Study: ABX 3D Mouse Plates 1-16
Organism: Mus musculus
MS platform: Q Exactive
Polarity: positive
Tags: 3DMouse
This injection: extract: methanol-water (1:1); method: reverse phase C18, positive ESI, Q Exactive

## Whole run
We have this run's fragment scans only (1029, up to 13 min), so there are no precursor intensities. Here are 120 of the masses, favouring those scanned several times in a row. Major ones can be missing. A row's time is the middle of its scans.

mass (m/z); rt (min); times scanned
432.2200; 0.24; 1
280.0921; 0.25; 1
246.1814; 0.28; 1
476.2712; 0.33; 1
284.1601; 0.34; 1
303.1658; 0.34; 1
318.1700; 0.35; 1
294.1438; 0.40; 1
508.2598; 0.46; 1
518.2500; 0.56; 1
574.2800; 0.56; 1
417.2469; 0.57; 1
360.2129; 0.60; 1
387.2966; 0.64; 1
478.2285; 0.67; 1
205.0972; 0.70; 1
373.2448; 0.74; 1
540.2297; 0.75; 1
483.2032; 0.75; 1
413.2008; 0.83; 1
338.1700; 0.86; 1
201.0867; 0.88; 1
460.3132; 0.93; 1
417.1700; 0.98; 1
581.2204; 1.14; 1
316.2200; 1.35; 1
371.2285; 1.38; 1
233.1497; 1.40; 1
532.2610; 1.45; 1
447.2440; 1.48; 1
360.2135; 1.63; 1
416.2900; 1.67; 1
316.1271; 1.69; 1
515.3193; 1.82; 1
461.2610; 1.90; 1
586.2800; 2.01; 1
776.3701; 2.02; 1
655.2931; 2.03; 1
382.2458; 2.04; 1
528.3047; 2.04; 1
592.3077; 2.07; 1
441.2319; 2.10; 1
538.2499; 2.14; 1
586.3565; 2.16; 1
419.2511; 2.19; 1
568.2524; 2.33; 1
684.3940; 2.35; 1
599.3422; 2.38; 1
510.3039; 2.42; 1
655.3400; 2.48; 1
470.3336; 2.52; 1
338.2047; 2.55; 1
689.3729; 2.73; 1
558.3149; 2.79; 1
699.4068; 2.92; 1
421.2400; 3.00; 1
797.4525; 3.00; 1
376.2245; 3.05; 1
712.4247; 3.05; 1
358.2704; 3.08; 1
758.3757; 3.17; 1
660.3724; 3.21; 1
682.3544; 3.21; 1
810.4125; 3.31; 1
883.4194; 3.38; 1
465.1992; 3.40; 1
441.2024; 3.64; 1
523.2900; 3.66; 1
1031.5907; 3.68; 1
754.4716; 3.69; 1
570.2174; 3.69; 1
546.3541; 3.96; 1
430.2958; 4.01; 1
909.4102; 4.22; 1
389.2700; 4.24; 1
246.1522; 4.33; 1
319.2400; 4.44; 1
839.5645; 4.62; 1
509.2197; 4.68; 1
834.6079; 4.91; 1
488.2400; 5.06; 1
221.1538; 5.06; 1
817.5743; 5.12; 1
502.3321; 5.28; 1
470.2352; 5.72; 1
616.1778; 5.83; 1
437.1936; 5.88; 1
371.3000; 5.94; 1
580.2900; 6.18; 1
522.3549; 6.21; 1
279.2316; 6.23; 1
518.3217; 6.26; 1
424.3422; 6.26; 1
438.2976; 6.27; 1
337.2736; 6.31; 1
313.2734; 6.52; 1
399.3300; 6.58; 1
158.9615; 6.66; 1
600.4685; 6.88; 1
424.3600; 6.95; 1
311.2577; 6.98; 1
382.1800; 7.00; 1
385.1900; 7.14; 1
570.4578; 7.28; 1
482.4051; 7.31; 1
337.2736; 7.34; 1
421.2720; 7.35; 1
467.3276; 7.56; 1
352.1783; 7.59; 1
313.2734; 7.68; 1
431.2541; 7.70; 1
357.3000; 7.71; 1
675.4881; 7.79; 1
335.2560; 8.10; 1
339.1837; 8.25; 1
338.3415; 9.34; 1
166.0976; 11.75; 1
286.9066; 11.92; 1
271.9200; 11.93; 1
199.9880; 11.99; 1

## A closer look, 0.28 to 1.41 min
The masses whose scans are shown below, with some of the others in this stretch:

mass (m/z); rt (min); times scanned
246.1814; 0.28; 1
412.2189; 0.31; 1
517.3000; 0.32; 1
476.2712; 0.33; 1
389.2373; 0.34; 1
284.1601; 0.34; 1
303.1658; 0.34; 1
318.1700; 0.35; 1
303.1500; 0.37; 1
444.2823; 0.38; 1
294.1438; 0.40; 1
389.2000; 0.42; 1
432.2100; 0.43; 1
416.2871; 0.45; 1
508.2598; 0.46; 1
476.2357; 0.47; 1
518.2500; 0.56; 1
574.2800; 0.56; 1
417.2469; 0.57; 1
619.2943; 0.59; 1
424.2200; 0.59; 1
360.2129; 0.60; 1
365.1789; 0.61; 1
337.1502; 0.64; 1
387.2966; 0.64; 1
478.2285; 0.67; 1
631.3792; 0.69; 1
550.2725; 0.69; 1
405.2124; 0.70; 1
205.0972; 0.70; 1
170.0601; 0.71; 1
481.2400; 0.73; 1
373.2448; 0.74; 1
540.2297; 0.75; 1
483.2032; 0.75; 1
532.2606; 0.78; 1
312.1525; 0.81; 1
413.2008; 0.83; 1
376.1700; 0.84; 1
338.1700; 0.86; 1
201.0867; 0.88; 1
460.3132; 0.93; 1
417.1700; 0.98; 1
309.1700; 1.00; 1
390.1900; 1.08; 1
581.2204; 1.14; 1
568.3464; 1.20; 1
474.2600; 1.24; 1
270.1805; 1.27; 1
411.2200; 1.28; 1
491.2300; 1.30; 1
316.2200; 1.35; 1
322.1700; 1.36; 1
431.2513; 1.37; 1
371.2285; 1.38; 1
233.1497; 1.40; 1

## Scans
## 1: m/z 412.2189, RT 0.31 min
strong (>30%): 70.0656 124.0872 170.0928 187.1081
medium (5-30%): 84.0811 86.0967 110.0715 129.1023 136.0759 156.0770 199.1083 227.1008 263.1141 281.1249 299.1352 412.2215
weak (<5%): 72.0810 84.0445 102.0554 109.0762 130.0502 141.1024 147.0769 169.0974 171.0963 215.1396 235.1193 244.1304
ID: Ion C18H30N5O6+, likely [M+H]+ of C18H29N5O6; structure open. (p = 0.98). Class: Polypeptides.
Structure candidates for C18H29N5O6 [M+H]+, most likely first: CCC(C)C(N)C(=O)NC(CCC(=O)O)C(=O)NC(Cc1cn(C)cn1)C(=O)O (in silico): 8% | CC(C)CC(N)C(=O)NC(CCC(=O)O)C(=O)NC(Cc1cn(C)cn1)C(=O)O (in silico): 6% | none of these: 86%
Fragment ions: 412.2215 precursor | 299.1352 C12H19N4O5+ | 281.1249 C12H17N4O4+ | 263.1141 C12H15N4O3+ | 244.1304 C10H18N3O4+ | 199.1083 C9H15N2O3+ | 187.1081 C8H15N2O3+ | 170.0928 C7H12N3O2+ | 156.0770 C6H10N3O2+ | 147.0769 C5H11N2O3+ | 141.1024 C7H13N2O+ | 136.0759 C8H10NO+ | 124.0872 C6H10N3+ | 110.0715 C5H8N3+ | 109.0762 C6H9N2+ | 86.0967 C5H12N+ | 84.0811 C5H10N+ | 70.0656 C4H8N+

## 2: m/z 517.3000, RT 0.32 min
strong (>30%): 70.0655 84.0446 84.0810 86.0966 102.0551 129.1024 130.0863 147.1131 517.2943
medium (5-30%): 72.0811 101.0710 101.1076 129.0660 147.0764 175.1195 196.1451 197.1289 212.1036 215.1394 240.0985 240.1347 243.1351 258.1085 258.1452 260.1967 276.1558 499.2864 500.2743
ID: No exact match. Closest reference: glutaminylleucyllysine, CC(C)CC(NC(=O)C(N)CCC(N)=O)C(=O)NC(CCCCN)C(=O)O ([M+H]+ 388.2554), shifted by +129.0426 (+C5H7NO3). That gives C22H40N6O8 ([M+H]+). Probably a glutamyl residue added; the site is not known. The formula is firmer than the structure.
Fragment ions: 517.2943 precursor | 500.2743 C22H38N5O8+ loss of NH3 | 499.2864 C22H39N6O7+ loss of H2O | 276.1558 C11H22N3O5+ | 260.1967 C12H26N3O3+ | 258.1452 C11H20N3O4+ | 258.1085 C10H16N3O5+ | 215.1394 C10H19N2O3+ | 212.1036 C9H14N3O3+ | 197.1289 C10H17N2O2+ | 196.1451 C10H18N3O+ | 175.1195 C6H15N4O2+ | 147.1131 C6H15N2O2+ | 147.0764 C5H11N2O3+ | 130.0863 C6H12NO2+ | 129.0660 C5H9N2O2+ | 102.0551 C4H8NO2+ | 101.1076 C5H13N2+ | 101.0710 C4H9N2O+ | 86.0966 C5H12N+ | 84.0810 C5H10N+ | 84.0446 C4H6NO+ | 72.0811 C4H10N+ | 70.0655 C4H8N+

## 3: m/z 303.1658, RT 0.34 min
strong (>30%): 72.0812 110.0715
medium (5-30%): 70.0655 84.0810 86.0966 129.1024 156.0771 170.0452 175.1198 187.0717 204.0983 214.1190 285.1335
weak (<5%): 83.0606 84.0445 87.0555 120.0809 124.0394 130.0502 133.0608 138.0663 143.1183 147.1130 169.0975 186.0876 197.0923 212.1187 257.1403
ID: Ion C12H23N4O5+, likely [M+H]+ of C12H22N4O5; structure open. (p = 0.75).
Structure candidates for C12H22N4O5 [M+H]+, most likely first: Val-Ala-Asn, CC(NC(=O)C(N)C(C)C)C(=O)NC(CC(N)=O)C(=O)O: 23% | none of these: 77%
Fragment ions: 214.1190 C9H16N3O3+ loss of C3H7NO2 | 204.0983 C7H14N3O4+ loss of C5H9NO | 187.0717 C7H11N2O4+ | 175.1198 C6H15N4O2+ | 170.0452 C7H8NO4+ | 169.0975 C8H13N2O2+ | 156.0771 C6H10N3O2+ | 147.1130 C6H15N2O2+ | 138.0663 C6H8N3O+ | 110.0715 C5H8N3+ | 86.0966 C5H12N+ | 84.0810 C5H10N+ | 72.0812 C4H10N+ | 70.0655 C4H8N+

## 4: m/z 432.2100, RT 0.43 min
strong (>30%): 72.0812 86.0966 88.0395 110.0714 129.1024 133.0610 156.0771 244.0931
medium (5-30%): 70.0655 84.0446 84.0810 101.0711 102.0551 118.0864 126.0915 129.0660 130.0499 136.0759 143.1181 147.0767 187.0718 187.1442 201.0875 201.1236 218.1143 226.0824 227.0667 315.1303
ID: Ion C17H30N5O8+, likely [M+H]+ of C17H29N5O8; structure open. (p = 0.91).
Structure candidates for C17H29N5O8 [M+H]+, most likely first: CC(NC(=O)C(CCC(N)=O)NC(=O)C(N)CC(=O)O)C(=O)NC(C(=O)O)C(C)C (in silico): 15% | none of these: 85%
Fragment ions: 315.1303 C12H19N4O6+ | 244.0931 C9H14N3O5+ | 227.0667 C9H11N2O5+ | 226.0824 C9H12N3O4+ | 218.1143 C8H16N3O4+ | 201.1236 C9H17N2O3+ | 201.0875 C8H13N2O4+ | 187.1442 C9H19N2O2+ | 187.0718 C7H11N2O4+ | 156.0771 C6H10N3O2+ | 147.0767 C5H11N2O3+ | 143.1181 C7H15N2O+ | 136.0759 C8H10NO+ | 133.0610 C4H9N2O3+ | 130.0499 C5H8NO3+ | 129.0660 C5H9N2O2+ | 126.0915 C7H12NO+ | 118.0864 C5H12NO2+ | 110.0714 C5H8N3+ | 102.0551 C4H8NO2+ | 101.0711 C4H9N2O+ | 88.0395 C3H6NO2+ | 86.0966 C5H12N+ | 84.0810 C5H10N+ | 84.0446 C4H6NO+ | 72.0812 C4H10N+ | 70.0655 C4H8N+

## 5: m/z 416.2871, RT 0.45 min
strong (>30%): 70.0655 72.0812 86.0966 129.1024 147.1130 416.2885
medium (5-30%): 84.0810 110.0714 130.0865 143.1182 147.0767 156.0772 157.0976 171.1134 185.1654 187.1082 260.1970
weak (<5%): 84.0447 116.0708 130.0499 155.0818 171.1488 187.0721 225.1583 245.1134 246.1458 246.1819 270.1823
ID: Level 3: related to the [M+H]+ ion of leucylvalyllysine, CC(C)CC(N)C(=O)NC(C(=O)NC(CCCCN)C(=O)O)C(C)C, with +C2H3NO (+57.0215 Da). So [M+H]+ of C19H37N5O5. Treat the relationship as a lead only.
Fragment ions: 416.2885 precursor | 270.1823 C13H24N3O3+ | 260.1970 C12H26N3O3+ | 246.1819 C11H24N3O3+ | 245.1134 C10H17N2O5+ | 187.1082 C8H15N2O3+ | 187.0721 C7H11N2O4+ | 185.1654 C10H21N2O+ | 156.0772 C6H10N3O2+ | 147.1130 C6H15N2O2+ | 147.0767 C5H11N2O3+ | 143.1182 C7H15N2O+ | 130.0865 C6H12NO2+ | 130.0499 C5H8NO3+ | 116.0708 C5H10NO2+ | 110.0714 C5H8N3+ | 86.0966 C5H12N+ | 84.0810 C5H10N+ | 84.0447 C4H6NO+ | 72.0812 C4H10N+ | 70.0655 C4H8N+

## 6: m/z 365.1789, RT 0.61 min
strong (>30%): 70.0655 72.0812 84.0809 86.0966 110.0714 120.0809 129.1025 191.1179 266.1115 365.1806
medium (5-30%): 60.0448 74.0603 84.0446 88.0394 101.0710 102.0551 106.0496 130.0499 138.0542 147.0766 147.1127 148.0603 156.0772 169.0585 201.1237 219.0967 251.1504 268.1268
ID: Ion C15H26N4NaO5+, likely [M+Na]+ of C15H26N4O5; structure open. Another ion of the same compound would help confirm this. (p = 0.80).
Fragment ions: 365.1806 precursor | 268.1268 C10H19N3NaO4+ loss of C5H7NO | 266.1115 C10H17N3NaO4+ loss of C5H9NO | 251.1504 C12H19N4O2+ | 201.1237 C9H17N2O3+ | 191.1179 C11H15N2O+ | 169.0585 C5H10N2NaO3+ | 156.0772 C6H10N3O2+ | 148.0603 C5H10NO4+ | 147.1127 C6H15N2O2+ | 147.0766 C5H11N2O3+ | 130.0499 C5H8NO3+ | 120.0809 C8H10N+ | 110.0714 C5H8N3+ | 106.0496 C3H8NO3+ | 102.0551 C4H8NO2+ | 101.0710 C4H9N2O+ | 88.0394 C3H6NO2+ | 86.0966 C5H12N+ | 84.0809 C5H10N+ | 84.0446 C4H6NO+ | 74.0603 C3H8NO+ | 72.0812 C4H10N+ | 70.0655 C4H8N+ | 60.0448 C2H6NO+

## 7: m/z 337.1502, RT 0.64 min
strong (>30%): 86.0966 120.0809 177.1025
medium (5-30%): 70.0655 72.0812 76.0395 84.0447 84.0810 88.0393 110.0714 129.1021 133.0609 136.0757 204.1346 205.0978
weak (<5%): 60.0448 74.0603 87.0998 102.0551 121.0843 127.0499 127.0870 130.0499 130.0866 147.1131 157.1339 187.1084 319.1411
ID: Tentatively NCC(=O)NC(Cc1ccccc1)C(=O)NCC(=O)NCC(=O)O or a related isomer (C15H20N4O5, [M+H]+). (p = 0.51).
Fragment ions: 319.1411 C15H19N4O4+ loss of H2O | 205.0978 C11H13N2O2+ | 177.1025 C10H13N2O+ | 147.1131 C6H15N2O2+ | 136.0757 C8H10NO+ | 133.0609 C4H9N2O3+ | 130.0499 C5H8NO3+ | 120.0809 C8H10N+ | 110.0714 C5H8N3+ | 88.0393 C3H6NO2+ | 86.0966 C5H12N+ | 84.0810 C5H10N+ | 84.0447 C4H6NO+ | 76.0395 C2H6NO2+ | 74.0603 C3H8NO+ | 72.0812 C4H10N+ | 70.0655 C4H8N+ | 60.0448 C2H6NO+

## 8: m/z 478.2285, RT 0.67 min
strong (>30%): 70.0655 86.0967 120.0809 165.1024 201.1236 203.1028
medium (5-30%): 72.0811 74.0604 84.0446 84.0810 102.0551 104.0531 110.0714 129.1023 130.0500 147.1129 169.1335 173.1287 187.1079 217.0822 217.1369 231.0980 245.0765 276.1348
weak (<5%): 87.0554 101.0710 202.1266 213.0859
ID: Ion C22H32N5O7+, likely [M+H]+ of C22H31N5O7; structure open. (p = 0.80).
Structure candidates for C22H31N5O7 [M+H]+, most likely first: NC(=O)CCC(NC(=O)C(N)Cc1ccccc1)C(=O)N1CCCC1C(=O)NC(CO)C(=O)O (in silico): 19% | none of these: 81%
Fragment ions: 276.1348 C14H18N3O3+ | 245.0765 C9H13N2O6+ | 231.0980 C9H15N2O5+ | 217.0822 C8H13N2O5+ | 203.1028 C8H15N2O4+ | 201.1236 C9H17N2O3+ | 187.1079 C8H15N2O3+ | 173.1287 C8H17N2O2+ | 169.1335 C9H17N2O+ | 165.1024 C9H13N2O+ | 147.1129 C6H15N2O2+ | 130.0500 C5H8NO3+ | 120.0809 C8H10N+ | 110.0714 C5H8N3+ | 102.0551 C4H8NO2+ | 101.0710 C4H9N2O+ | 87.0554 C3H7N2O+ | 86.0967 C5H12N+ | 84.0810 C5H10N+ | 84.0446 C4H6NO+ | 74.0604 C3H8NO+ | 72.0811 C4H10N+ | 70.0655 C4H8N+

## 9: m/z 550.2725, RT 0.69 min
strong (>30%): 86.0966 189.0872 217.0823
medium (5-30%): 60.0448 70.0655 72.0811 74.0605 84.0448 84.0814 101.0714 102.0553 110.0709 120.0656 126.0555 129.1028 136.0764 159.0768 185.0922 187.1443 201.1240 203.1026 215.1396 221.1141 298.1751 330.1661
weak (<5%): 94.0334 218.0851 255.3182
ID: Ion formula probably C22H40N5O11+. (p = 0.74).
Fragment ions: 330.1661 C14H24N3O6+ | 221.1141 C8H17N2O5+ | 217.0823 C8H13N2O5+ | 215.1396 C10H19N2O3+ | 203.1026 C8H15N2O4+ | 201.1240 C9H17N2O3+ | 189.0872 C7H13N2O4+ | 187.1443 C9H19N2O2+ | 185.0922 C8H13N2O3+ | 159.0768 C6H11N2O3+ | 136.0764 C8H10NO+ | 126.0555 C6H8NO2+ | 120.0656 C4H10NO3+ | 110.0709 C5H8N3+ | 102.0553 C4H8NO2+ | 101.0714 C4H9N2O+ | 86.0966 C5H12N+ | 84.0814 C5H10N+ | 84.0448 C4H6NO+ | 74.0605 C3H8NO+ | 72.0811 C4H10N+ | 70.0655 C4H8N+ | 60.0448 C2H6NO+

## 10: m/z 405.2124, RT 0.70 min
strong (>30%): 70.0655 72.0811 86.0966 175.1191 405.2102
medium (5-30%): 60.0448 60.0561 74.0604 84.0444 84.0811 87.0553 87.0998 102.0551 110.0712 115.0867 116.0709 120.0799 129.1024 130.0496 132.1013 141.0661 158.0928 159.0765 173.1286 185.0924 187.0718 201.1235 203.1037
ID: Low-mass fragments fit 173.1286 C8H17N2O2+, 159.0765 C6H11N2O3+, 158.0928 C6H12N3O2+, 141.0661 C6H9N2O2+, 130.0496 C5H8NO3+, 116.0709 C5H10NO2+, 115.0867 C5H11N2O+, 110.0712 C5H8N3+, 102.0551 C4H8NO2+, 87.0553 C3H7N2O+, 86.0966 C5H12N+, 84.0811 C5H10N+, 84.0444 C4H6NO+, 74.0604 C3H8NO+, 72.0811 C4H10N+, 70.0655 C4H8N+, 60.0448 C2H6NO+. No formula scored well. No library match.

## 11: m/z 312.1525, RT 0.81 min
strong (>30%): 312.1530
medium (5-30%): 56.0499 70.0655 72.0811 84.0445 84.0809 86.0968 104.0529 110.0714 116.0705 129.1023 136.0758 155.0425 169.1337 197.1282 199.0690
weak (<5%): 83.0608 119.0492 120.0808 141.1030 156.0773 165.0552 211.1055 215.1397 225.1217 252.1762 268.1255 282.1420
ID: Ion formula probably C9H22N5O7+. Possibly formed in the source. (p = 0.84).
Fragment ions: 312.1530 precursor | 282.1420 C8H20N5O6+ loss of CH2O | 268.1255 C7H18N5O6+ loss of C2H4O | 197.1282 C8H15N5O+• | 156.0773 C6H10N3O2+ | 141.1030 C7H13N2O+ | 116.0705 C5H10NO2+ | 110.0714 C5H8N3+ | 86.0968 C5H12N+ | 84.0809 C5H10N+ | 84.0445 C4H6NO+ | 83.0608 C4H7N2+ | 72.0811 C4H10N+ | 70.0655 C4H8N+ | 56.0499 C3H6N+

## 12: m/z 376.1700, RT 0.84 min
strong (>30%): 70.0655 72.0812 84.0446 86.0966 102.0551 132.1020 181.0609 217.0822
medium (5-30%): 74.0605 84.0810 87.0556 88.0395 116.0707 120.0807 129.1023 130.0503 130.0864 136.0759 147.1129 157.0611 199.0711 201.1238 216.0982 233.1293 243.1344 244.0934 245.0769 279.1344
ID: Ion C15H26N3O8+, likely [M+H]+ of C15H25N3O8; structure open. (p = 0.96). Class: Polypeptides.
Structure candidates for C15H25N3O8 [M+H]+, most likely first: Asp-Glu-Ile, CCC(C)C(NC(=O)C(CCC(=O)O)NC(=O)C(N)CC(=O)O)C(=O)O: 12% | Asp-Glu-Leu, CC(C)CC(NC(=O)C(CCC(=O)O)NC(=O)C(N)CC(=O)O)C(=O)O: 10% | Glu-Asp-Leu, CC(C)CC(NC(=O)C(CC(=O)O)NC(=O)C(N)CCC(=O)O)C(=O)O: 3% | none of these: 75%
Fragment ions: 279.1344 C14H19N2O4+ | 245.0769 C9H13N2O6+ | 244.0934 C9H14N3O5+ | 243.1344 C11H19N2O4+ | 233.1293 C13H17N2O2+ | 217.0822 C8H13N2O5+ | 216.0982 C8H14N3O4+ | 201.1238 C9H17N2O3+ | 199.0711 C8H11N2O4+ | 181.0609 C8H9N2O3+ | 157.0611 C6H9N2O3+ | 147.1129 C6H15N2O2+ | 136.0759 C8H10NO+ | 132.1020 C6H14NO2+ | 130.0864 C6H12NO2+ | 130.0503 C5H8NO3+ | 120.0807 C8H10N+ | 116.0707 C5H10NO2+ | 102.0551 C4H8NO2+ | 88.0395 C3H6NO2+ | 87.0556 C3H7N2O+ | 86.0966 C5H12N+ | 84.0810 C5H10N+ | 84.0446 C4H6NO+ | 74.0605 C3H8NO+ | 72.0812 C4H10N+ | 70.0655 C4H8N+

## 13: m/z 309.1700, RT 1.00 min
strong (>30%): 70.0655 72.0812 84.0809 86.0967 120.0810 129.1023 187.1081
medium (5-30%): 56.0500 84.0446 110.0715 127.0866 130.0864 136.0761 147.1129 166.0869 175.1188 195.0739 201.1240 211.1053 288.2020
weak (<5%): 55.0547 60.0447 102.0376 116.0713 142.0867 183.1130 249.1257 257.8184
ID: Low-mass fragments fit 147.1129 C6H15N2O2+, 136.0761 C8H10NO+, 130.0864 C6H12NO2+, 127.0866 C6H11N2O+, 120.0810 C8H10N+, 110.0715 C5H8N3+, 86.0967 C5H12N+, 84.0809 C5H10N+, 84.0446 C4H6NO+, 72.0812 C4H10N+, 70.0655 C4H8N+, 56.0500 C3H6N+. No formula scored well. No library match.

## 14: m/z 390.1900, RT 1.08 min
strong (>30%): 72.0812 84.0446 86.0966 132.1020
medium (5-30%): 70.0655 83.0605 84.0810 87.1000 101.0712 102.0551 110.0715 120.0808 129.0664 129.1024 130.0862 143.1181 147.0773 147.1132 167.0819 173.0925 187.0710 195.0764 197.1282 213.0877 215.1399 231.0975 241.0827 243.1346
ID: Ion formula probably C15H33ClNO8+. The call may need more than this one scan. (p = 0.51)

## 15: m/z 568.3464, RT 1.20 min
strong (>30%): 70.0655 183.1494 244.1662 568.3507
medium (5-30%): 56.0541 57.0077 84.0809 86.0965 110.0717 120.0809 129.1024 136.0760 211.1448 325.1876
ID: Low-mass fragments fit 136.0760 C8H10NO+, 120.0809 C8H10N+, 86.0965 C5H12N+, 84.0809 C5H10N+, 70.0655 C4H8N+. No formula scored well. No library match.

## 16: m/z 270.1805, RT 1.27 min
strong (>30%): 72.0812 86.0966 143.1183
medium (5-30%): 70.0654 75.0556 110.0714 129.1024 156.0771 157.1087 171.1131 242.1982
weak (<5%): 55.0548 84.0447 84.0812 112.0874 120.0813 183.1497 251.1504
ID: Low-mass fragments fit 171.1131 C8H15N2O2+, 156.0771 C6H10N3O2+, 143.1183 C7H15N2O+, 110.0714 C5H8N3+, 86.0966 C5H12N+, 75.0556 C2H7N2O+, 72.0812 C4H10N+, 70.0654 C4H8N+. Candidate ion formulas, none certain: C13H24N3O3+ 0.17. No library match.

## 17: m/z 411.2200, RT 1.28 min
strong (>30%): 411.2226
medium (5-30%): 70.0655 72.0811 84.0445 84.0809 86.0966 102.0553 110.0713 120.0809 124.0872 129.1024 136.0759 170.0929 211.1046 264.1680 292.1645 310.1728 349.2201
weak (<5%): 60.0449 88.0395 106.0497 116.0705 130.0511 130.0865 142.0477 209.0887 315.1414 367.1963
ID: Ion C17H32N4NaO6+, likely [M+Na]+ of C17H32N4O6; structure open. (p = 0.88).
Fragment ions: 411.2226 precursor | 367.1963 C15H28N4NaO5+ loss of C2H4O | 349.2201 C16H30N4NaO3+ loss of CH2O3 | 310.1728 C13H25N3NaO4+ | 292.1645 C13H23N3NaO3+ | 264.1680 C12H23N3NaO2+ | 209.0887 C5H13N4O5+ | 170.0929 C7H12N3O2+ | 142.0477 C4H9NNaO3+ | 136.0759 C8H10NO+ | 130.0865 C6H12NO2+ | 130.0511 C6H7N2Na+• | 124.0872 C6H10N3+ | 120.0809 C8H10N+ | 116.0705 C5H10NO2+ | 110.0713 C5H8N3+ | 106.0497 C3H8NO3+ | 102.0553 C4H8NO2+ | 88.0395 C3H6NO2+ | 86.0966 C5H12N+ | 84.0809 C5H10N+ | 84.0445 C4H6NO+ | 72.0811 C4H10N+ | 70.0655 C4H8N+ | 60.0449 C2H6NO+

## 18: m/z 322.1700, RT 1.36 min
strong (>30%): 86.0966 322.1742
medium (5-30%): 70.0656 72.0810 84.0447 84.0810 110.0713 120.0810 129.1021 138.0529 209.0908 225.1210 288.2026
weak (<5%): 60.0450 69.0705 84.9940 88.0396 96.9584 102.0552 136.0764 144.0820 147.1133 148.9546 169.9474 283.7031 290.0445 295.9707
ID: Low-mass fragments fit 136.0764 C8H10NO+, 120.0810 C8H10N+, 110.0713 C5H8N3+, 102.0552 C4H8NO2+, 88.0396 C3H6NO2+, 86.0966 C5H12N+, 84.0810 C5H10N+, 84.0447 C4H6NO+, 72.0810 C4H10N+, 70.0656 C4H8N+, 69.0705 C5H9+, 60.0450 C2H6NO+. No formula scored well. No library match.

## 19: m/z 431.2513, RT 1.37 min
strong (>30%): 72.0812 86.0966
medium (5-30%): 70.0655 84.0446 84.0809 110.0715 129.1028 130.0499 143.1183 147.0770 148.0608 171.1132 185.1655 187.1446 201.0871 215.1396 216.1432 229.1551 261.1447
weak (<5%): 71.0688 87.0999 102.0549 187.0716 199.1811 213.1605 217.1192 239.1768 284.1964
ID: Ion C19H35N4O7+, likely [M+H]+ of C19H34N4O7; structure open. (p = 0.85).
Fragment ions: 261.1447 C11H21N2O5+ | 229.1551 C11H21N2O3+ | 215.1396 C10H19N2O3+ | 201.0871 C8H13N2O4+ | 187.1446 C9H19N2O2+ | 185.1655 C10H21N2O+ | 171.1132 C8H15N2O2+ | 148.0608 C5H10NO4+ | 147.0770 C5H11N2O3+ | 143.1183 C7H15N2O+ | 130.0499 C5H8NO3+ | 110.0715 C5H8N3+ | 86.0966 C5H12N+ | 84.0809 C5H10N+ | 84.0446 C4H6NO+ | 72.0812 C4H10N+ | 70.0655 C4H8N+

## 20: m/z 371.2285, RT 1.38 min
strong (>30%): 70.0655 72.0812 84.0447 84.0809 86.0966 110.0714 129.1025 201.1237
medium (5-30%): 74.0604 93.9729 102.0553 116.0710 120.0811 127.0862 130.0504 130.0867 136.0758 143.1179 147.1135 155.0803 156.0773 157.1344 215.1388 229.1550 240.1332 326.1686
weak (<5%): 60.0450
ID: Ion C17H31N4O5+, likely [M+H]+ of C17H30N4O5; structure open. This scan alone may not settle the call. (p = 0.82).
Fragment ions: 229.1550 C11H21N2O3+ | 215.1388 C10H19N2O3+ | 201.1237 C9H17N2O3+ | 157.1344 C8H17N2O+ | 156.0773 C6H10N3O2+ | 147.1135 C6H15N2O2+ | 143.1179 C7H15N2O+ | 136.0758 C8H10NO+ | 130.0867 C6H12NO2+ | 130.0504 C5H8NO3+ | 127.0862 C6H11N2O+ | 120.0811 C8H10N+ | 116.0710 C5H10NO2+ | 110.0714 C5H8N3+ | 102.0553 C4H8NO2+ | 86.0966 C5H12N+ | 84.0809 C5H10N+ | 84.0447 C4H6NO+ | 74.0604 C3H8NO+ | 72.0812 C4H10N+ | 70.0655 C4H8N+ | 60.0450 C2H6NO+

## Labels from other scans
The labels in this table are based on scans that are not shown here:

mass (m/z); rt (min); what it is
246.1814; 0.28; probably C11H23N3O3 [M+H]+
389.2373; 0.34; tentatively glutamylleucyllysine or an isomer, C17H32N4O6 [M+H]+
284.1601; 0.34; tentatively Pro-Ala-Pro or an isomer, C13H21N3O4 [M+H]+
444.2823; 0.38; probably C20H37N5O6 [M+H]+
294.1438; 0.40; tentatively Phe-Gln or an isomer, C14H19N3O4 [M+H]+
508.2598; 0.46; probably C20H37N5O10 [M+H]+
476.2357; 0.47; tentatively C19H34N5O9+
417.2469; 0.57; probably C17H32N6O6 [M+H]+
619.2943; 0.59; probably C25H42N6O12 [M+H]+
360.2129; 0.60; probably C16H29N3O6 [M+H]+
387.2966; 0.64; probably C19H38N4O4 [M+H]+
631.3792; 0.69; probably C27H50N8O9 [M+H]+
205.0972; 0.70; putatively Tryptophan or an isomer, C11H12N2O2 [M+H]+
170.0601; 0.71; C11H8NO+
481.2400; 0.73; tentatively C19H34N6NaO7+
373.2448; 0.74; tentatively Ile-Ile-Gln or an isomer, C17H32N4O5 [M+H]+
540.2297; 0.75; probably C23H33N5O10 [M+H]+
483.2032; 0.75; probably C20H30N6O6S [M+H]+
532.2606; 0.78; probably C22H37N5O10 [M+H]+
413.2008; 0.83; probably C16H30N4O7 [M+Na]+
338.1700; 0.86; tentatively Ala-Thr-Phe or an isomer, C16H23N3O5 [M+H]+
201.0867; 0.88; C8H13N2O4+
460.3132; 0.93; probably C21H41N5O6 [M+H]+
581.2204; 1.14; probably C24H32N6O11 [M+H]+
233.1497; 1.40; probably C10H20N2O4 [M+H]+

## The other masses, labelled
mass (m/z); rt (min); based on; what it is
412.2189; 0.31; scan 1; probably C18H29N5O6 [M+H]+
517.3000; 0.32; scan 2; probably C22H40N6O8 [M+H]+
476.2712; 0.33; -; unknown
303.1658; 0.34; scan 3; probably C12H22N4O5 [M+H]+
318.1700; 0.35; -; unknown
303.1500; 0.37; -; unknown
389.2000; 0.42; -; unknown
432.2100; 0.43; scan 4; probably C17H29N5O8 [M+H]+
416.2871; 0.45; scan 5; probably C19H37N5O5 [M+H]+
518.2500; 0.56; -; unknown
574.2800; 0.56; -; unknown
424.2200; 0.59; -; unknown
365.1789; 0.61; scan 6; probably C15H26N4O5 [M+Na]+
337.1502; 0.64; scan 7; tentatively NCC(=O)NC(Cc1ccccc1)C(=O)NCC(=O)NCC(=O)O or an isomer, C15H20N4O5 [M+H]+
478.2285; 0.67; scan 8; probably C22H31N5O7 [M+H]+
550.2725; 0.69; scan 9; tentatively C22H40N5O11+
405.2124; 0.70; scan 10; unknown
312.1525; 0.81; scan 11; tentatively C9H22N5O7+
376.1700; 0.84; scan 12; probably C15H25N3O8 [M+H]+
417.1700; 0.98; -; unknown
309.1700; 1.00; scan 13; unknown
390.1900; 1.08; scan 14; tentatively C15H33ClNO8+
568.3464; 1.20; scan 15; unknown
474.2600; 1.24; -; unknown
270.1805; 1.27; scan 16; unknown
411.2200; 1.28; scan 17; probably C17H32N4O6 [M+Na]+
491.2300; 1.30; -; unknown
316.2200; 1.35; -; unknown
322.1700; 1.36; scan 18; unknown
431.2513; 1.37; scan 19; probably C19H34N4O7 [M+H]+
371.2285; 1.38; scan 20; probably C17H30N4O5 [M+H]+